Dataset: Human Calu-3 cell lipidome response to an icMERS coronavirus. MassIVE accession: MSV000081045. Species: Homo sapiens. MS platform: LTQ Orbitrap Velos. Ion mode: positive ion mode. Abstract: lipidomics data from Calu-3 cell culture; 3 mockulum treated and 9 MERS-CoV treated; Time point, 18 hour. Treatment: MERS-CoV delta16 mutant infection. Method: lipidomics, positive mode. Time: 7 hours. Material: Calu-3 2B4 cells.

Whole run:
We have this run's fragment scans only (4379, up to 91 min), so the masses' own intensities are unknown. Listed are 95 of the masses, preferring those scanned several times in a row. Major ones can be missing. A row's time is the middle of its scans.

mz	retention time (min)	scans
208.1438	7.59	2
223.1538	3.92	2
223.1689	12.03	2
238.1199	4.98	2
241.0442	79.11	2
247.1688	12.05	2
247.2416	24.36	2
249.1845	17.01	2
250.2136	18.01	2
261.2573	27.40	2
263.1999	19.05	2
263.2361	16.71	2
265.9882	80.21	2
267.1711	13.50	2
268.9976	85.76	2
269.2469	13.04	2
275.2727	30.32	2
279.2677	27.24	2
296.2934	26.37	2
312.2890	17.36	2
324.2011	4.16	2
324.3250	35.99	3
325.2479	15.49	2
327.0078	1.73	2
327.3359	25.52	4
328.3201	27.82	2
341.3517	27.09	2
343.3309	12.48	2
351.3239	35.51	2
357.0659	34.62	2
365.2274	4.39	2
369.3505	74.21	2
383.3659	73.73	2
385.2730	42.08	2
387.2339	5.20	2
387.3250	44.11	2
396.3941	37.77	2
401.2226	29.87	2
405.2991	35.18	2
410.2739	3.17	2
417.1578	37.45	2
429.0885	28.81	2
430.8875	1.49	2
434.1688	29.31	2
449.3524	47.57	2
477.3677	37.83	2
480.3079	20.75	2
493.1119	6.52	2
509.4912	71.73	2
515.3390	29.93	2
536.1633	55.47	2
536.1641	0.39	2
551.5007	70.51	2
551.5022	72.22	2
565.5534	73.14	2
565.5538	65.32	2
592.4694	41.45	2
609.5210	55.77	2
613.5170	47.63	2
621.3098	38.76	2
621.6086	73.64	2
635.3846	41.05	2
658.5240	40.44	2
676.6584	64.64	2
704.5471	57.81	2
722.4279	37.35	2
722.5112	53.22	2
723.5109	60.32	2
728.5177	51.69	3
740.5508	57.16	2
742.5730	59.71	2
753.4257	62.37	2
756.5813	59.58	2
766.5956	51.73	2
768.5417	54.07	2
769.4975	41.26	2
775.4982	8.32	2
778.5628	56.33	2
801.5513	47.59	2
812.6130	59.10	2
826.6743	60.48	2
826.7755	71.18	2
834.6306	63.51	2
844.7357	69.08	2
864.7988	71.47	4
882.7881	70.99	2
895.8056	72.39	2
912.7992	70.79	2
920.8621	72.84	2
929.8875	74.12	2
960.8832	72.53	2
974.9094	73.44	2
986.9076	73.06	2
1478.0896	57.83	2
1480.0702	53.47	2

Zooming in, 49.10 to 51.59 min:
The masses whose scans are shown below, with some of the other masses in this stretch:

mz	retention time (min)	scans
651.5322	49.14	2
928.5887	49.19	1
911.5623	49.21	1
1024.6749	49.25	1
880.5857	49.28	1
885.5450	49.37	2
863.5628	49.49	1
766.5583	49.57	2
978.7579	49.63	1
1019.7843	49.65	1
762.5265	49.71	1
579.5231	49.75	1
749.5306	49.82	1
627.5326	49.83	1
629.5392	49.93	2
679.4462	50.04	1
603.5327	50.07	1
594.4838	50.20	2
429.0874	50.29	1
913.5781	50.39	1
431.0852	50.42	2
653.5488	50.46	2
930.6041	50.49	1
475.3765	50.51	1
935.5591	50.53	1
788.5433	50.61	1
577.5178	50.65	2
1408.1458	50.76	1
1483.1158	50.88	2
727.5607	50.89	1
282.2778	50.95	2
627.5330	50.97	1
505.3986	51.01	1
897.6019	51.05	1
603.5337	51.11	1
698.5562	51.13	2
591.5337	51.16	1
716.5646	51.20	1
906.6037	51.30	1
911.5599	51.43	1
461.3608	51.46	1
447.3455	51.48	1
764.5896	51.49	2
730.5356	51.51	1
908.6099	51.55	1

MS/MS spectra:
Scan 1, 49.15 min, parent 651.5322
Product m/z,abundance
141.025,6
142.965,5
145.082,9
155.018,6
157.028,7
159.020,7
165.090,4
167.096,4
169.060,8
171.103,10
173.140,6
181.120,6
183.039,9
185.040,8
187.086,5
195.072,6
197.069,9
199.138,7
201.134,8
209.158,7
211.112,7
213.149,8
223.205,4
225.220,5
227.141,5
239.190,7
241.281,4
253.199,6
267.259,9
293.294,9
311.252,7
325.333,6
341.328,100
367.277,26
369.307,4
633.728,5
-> The ion is C43H71O4+. This scan alone may not settle the call. Some main peaks are unassigned, so the spectrum may be mixed.

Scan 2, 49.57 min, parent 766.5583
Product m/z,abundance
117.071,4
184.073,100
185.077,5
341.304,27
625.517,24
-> Ion formula probably C40H81NO10P+. This scan alone may not settle the call.
Peak assignments: 625.517 C34H74O7P+; 341.304 C21H41O3+; 184.073 C5H15NO4P+; 117.071 C9H9+

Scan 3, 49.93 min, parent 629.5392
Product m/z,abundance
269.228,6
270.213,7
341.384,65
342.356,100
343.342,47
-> Ion formula probably C41H71O4+. What was isolated is the M+2 isotope of that ion.

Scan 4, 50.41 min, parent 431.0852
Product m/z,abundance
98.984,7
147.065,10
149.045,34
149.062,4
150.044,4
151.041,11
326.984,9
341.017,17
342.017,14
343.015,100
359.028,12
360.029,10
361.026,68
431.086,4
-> Likely metal adduct ion.

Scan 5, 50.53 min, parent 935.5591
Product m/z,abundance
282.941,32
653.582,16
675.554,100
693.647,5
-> Tentatively the lipid PI 40:5 (C49H85O13P, [M+Na]+). This scan alone may not settle the call.
Peak assignments: 653.582 C42H78NaO3+

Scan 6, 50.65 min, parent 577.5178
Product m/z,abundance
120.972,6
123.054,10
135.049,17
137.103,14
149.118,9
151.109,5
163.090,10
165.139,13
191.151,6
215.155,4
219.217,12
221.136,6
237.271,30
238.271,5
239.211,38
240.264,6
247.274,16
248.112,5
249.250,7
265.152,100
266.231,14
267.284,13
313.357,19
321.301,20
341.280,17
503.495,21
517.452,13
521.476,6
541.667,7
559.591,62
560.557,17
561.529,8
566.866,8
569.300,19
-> The ion is C37H69O4+. This scan alone may not settle the call.

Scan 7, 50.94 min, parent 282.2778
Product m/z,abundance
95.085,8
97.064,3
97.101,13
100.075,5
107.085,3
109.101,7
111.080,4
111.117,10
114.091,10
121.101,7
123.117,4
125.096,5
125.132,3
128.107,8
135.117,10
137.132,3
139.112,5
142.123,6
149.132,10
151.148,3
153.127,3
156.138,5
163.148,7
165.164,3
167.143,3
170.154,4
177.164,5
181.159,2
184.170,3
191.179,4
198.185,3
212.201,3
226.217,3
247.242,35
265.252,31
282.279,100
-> Tentatively the lipid FA 18:1 amide (C18H35NO, [M+H]+).
Peak assignments: 282.279 precursor; 265.252 C18H33O+ (NH3 lost); 247.242 C18H31+ (H2O + NH3 lost); 226.217 C14H28NO+ (C4H8 lost); 212.201 C13H26NO+ (C5H10 lost); 198.185 C12H24NO+ (C6H12 lost); 184.170 C11H22NO+ (C7H14 lost); 181.159 C12H21O+; 170.154 C10H20NO+; 167.143 C11H19O+; 165.164 C12H21+; 156.138 C9H18NO+; 153.127 C10H17O+; 151.148 C11H19+; 149.132 C11H17+; 142.123 C8H16NO+; 139.112 C9H15O+; 137.132 C10H17+; 135.117 C10H15+; 128.107 C7H14NO+; 125.132 C9H17+; 125.096 C8H13O+; 123.117 C9H15+; 121.101 C9H13+; 114.091 C6H12NO+; 111.117 C8H15+; 111.080 C7H11O+; 109.101 C8H13+; 107.085 C8H11+; 100.075 C5H10NO+; 97.101 C7H13+; 97.064 C6H9O+; 95.085 C7H11+

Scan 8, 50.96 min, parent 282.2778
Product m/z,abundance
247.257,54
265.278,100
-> The ion is C18H36NO+. This scan alone may not settle the call.

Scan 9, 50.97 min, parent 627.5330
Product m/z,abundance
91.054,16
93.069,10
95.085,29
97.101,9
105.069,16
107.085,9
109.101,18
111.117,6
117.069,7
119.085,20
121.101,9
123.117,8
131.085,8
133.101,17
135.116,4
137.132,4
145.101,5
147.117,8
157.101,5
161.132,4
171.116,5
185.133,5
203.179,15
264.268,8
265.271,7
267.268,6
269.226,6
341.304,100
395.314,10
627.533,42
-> Ion formula probably C41H71O4+.
Peak assignments: 627.533 precursor; 395.314 C24H43O4+; 341.304 C21H41O3+; 269.226 C20H29+; 267.268 C18H35O+; 203.179 C15H23+; 185.133 C14H17+; 171.116 C13H15+; 161.132 C12H17+; 157.101 C12H13+; 147.117 C11H15+; 145.101 C11H13+; 137.132 C10H17+; 135.116 C10H15+; 133.101 C10H13+; 131.085 C10H11+; 123.117 C9H15+; 121.101 C9H13+; 119.085 C9H11+; 117.069 C9H9+; 111.117 C8H15+; 109.101 C8H13+; 107.085 C8H11+; 105.069 C8H9+; 97.101 C7H13+; 95.085 C7H11+; 93.069 C7H9+; 91.054 C7H7+

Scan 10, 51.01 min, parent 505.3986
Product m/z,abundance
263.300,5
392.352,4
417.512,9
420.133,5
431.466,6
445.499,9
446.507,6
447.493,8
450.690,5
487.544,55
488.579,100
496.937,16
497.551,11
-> Likely siloxane background ion. This scan alone may not settle the call.

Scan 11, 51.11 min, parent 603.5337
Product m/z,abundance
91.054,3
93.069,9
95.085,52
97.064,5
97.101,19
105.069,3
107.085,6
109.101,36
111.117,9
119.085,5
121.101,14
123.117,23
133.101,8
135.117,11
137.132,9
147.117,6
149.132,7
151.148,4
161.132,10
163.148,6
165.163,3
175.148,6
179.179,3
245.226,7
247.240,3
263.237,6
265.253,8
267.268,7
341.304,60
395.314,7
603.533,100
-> Likely formula C39H72O5 ([M+H-H2O]+, ion C39H71O4+). Likely class: Glycerolipids.
Peak assignments: 603.533 precursor; 395.314 C24H43O4+; 341.304 C21H41O3+; 267.268 C18H35O+; 265.253 C18H33O+; 263.237 C18H31O+; 245.226 C18H29+; 179.179 C13H23+; 175.148 C13H19+; 165.163 C12H21+; 163.148 C12H19+; 161.132 C12H17+; 151.148 C11H19+; 149.132 C11H17+; 147.117 C11H15+; 137.132 C10H17+; 135.117 C10H15+; 133.101 C10H13+; 123.117 C9H15+; 121.101 C9H13+; 119.085 C9H11+; 111.117 C8H15+; 109.101 C8H13+; 107.085 C8H11+; 105.069 C8H9+; 97.101 C7H13+; 97.064 C6H9O+; 95.085 C7H11+; 93.069 C7H9+; 91.054 C7H7+

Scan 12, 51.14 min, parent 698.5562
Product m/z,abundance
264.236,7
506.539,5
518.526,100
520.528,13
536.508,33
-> The ion is C40H76NO8+. This scan alone may not settle the call.

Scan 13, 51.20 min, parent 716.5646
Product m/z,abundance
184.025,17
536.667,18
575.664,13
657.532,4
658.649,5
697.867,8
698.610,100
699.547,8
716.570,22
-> Ion formula probably C40H78NO9+. This scan alone may not settle the call. Some main peaks are unassigned, so the spectrum may be mixed.

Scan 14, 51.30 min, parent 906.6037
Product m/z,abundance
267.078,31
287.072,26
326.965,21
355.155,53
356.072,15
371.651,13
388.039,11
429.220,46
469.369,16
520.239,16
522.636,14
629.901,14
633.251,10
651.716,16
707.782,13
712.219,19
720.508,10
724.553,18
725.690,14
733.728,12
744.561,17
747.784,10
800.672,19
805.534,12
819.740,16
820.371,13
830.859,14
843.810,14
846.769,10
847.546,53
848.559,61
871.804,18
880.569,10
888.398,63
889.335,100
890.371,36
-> Ion formula probably C47H89NO13P+. This scan alone may not settle the call. Some main peaks are unassigned, so the spectrum may be mixed.

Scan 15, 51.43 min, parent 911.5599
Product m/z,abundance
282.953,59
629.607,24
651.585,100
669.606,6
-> Probably PI 38:3, C47H85O13P, as [M+Na]+. This scan alone may not settle the call.
Peak assignments: 629.607 C39H81O5+

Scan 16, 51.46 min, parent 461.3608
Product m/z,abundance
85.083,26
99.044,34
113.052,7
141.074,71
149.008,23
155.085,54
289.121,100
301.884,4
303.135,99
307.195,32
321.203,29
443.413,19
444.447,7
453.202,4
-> The ion is C29H49O4+. This scan alone may not settle the call. Some main peaks are unassigned, so the spectrum may be mixed.

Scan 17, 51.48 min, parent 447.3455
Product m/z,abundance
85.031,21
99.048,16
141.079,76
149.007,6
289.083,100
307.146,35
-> Ion formula probably C28H47O4+. Some main peaks are unassigned, so the spectrum may be mixed.

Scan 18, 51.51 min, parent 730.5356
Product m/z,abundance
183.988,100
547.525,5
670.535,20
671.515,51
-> Ion formula probably C40H77NO8P+. This scan alone may not settle the call.

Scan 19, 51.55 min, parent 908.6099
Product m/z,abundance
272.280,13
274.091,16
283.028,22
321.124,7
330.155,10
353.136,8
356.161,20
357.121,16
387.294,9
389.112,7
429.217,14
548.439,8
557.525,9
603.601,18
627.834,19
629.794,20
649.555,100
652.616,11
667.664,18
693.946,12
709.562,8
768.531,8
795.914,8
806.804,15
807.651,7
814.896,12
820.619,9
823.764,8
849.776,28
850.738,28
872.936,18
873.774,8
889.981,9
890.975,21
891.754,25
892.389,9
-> Ion formula probably C47H89NO13P+. What was isolated is the M+2 isotope of that ion.

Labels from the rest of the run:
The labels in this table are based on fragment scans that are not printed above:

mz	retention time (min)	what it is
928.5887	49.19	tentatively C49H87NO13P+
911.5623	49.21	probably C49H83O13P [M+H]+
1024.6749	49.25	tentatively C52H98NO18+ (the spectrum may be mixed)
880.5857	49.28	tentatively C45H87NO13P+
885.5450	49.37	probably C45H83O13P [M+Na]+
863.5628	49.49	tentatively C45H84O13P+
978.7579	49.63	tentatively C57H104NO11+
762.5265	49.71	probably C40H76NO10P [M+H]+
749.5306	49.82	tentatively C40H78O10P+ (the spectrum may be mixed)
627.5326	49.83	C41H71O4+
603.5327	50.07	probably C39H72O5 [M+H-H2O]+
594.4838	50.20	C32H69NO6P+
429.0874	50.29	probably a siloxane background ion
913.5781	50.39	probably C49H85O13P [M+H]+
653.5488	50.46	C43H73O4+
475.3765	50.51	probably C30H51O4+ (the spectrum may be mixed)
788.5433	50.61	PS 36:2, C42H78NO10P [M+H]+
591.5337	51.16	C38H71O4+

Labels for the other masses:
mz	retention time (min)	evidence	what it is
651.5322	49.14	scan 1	probably C43H71O4+ (the spectrum may be mixed)
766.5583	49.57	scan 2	tentatively C40H81NO10P+
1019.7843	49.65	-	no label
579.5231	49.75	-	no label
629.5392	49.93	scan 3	perhaps an isotope peak of C41H71O4+
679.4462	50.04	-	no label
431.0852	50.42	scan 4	probably a metal adduct ion
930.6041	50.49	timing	probably [M+NH4]+ of the molecule that gives 935.5591 (tentatively PI 40:5)
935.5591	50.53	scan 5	tentatively PI 40:5, C49H85O13P [M+Na]+
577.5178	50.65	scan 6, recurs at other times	probably C37H69O4+ (perhaps background, or a peak's tail)
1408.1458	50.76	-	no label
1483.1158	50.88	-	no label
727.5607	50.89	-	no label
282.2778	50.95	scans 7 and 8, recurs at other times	tentatively FA 18:1 amide, C18H35NO [M+H]+, usually a lab contaminant (perhaps background, or a peak's tail)
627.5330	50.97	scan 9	tentatively C41H71O4+
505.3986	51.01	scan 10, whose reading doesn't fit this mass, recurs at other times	no label (perhaps background, or a peak's tail)
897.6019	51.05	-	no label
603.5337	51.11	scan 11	probably C39H72O5 [M+H-H2O]+
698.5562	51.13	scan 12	probably C40H76NO8+
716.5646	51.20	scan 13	tentatively C40H78NO9+ (the spectrum may be mixed)
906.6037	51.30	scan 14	tentatively C47H89NO13P+ (the spectrum may be mixed)
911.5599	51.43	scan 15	likely PI 38:3, C47H85O13P [M+Na]+
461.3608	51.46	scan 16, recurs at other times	probably C29H49O4+ (the spectrum may be mixed) (perhaps background, or a peak's tail)
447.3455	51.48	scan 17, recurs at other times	tentatively C28H47O4+ (the spectrum may be mixed) (perhaps background, or a peak's tail)
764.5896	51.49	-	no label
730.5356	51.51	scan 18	tentatively C40H77NO8P+
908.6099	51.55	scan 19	perhaps an isotope peak of C47H89NO13P+

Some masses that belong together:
- At 50.53 min, 2 masses probably come from one molecule, tentatively PI 40:5 (C49H85O13P): 935.5591 [M+Na]+ and 930.6041 [M+NH4]+.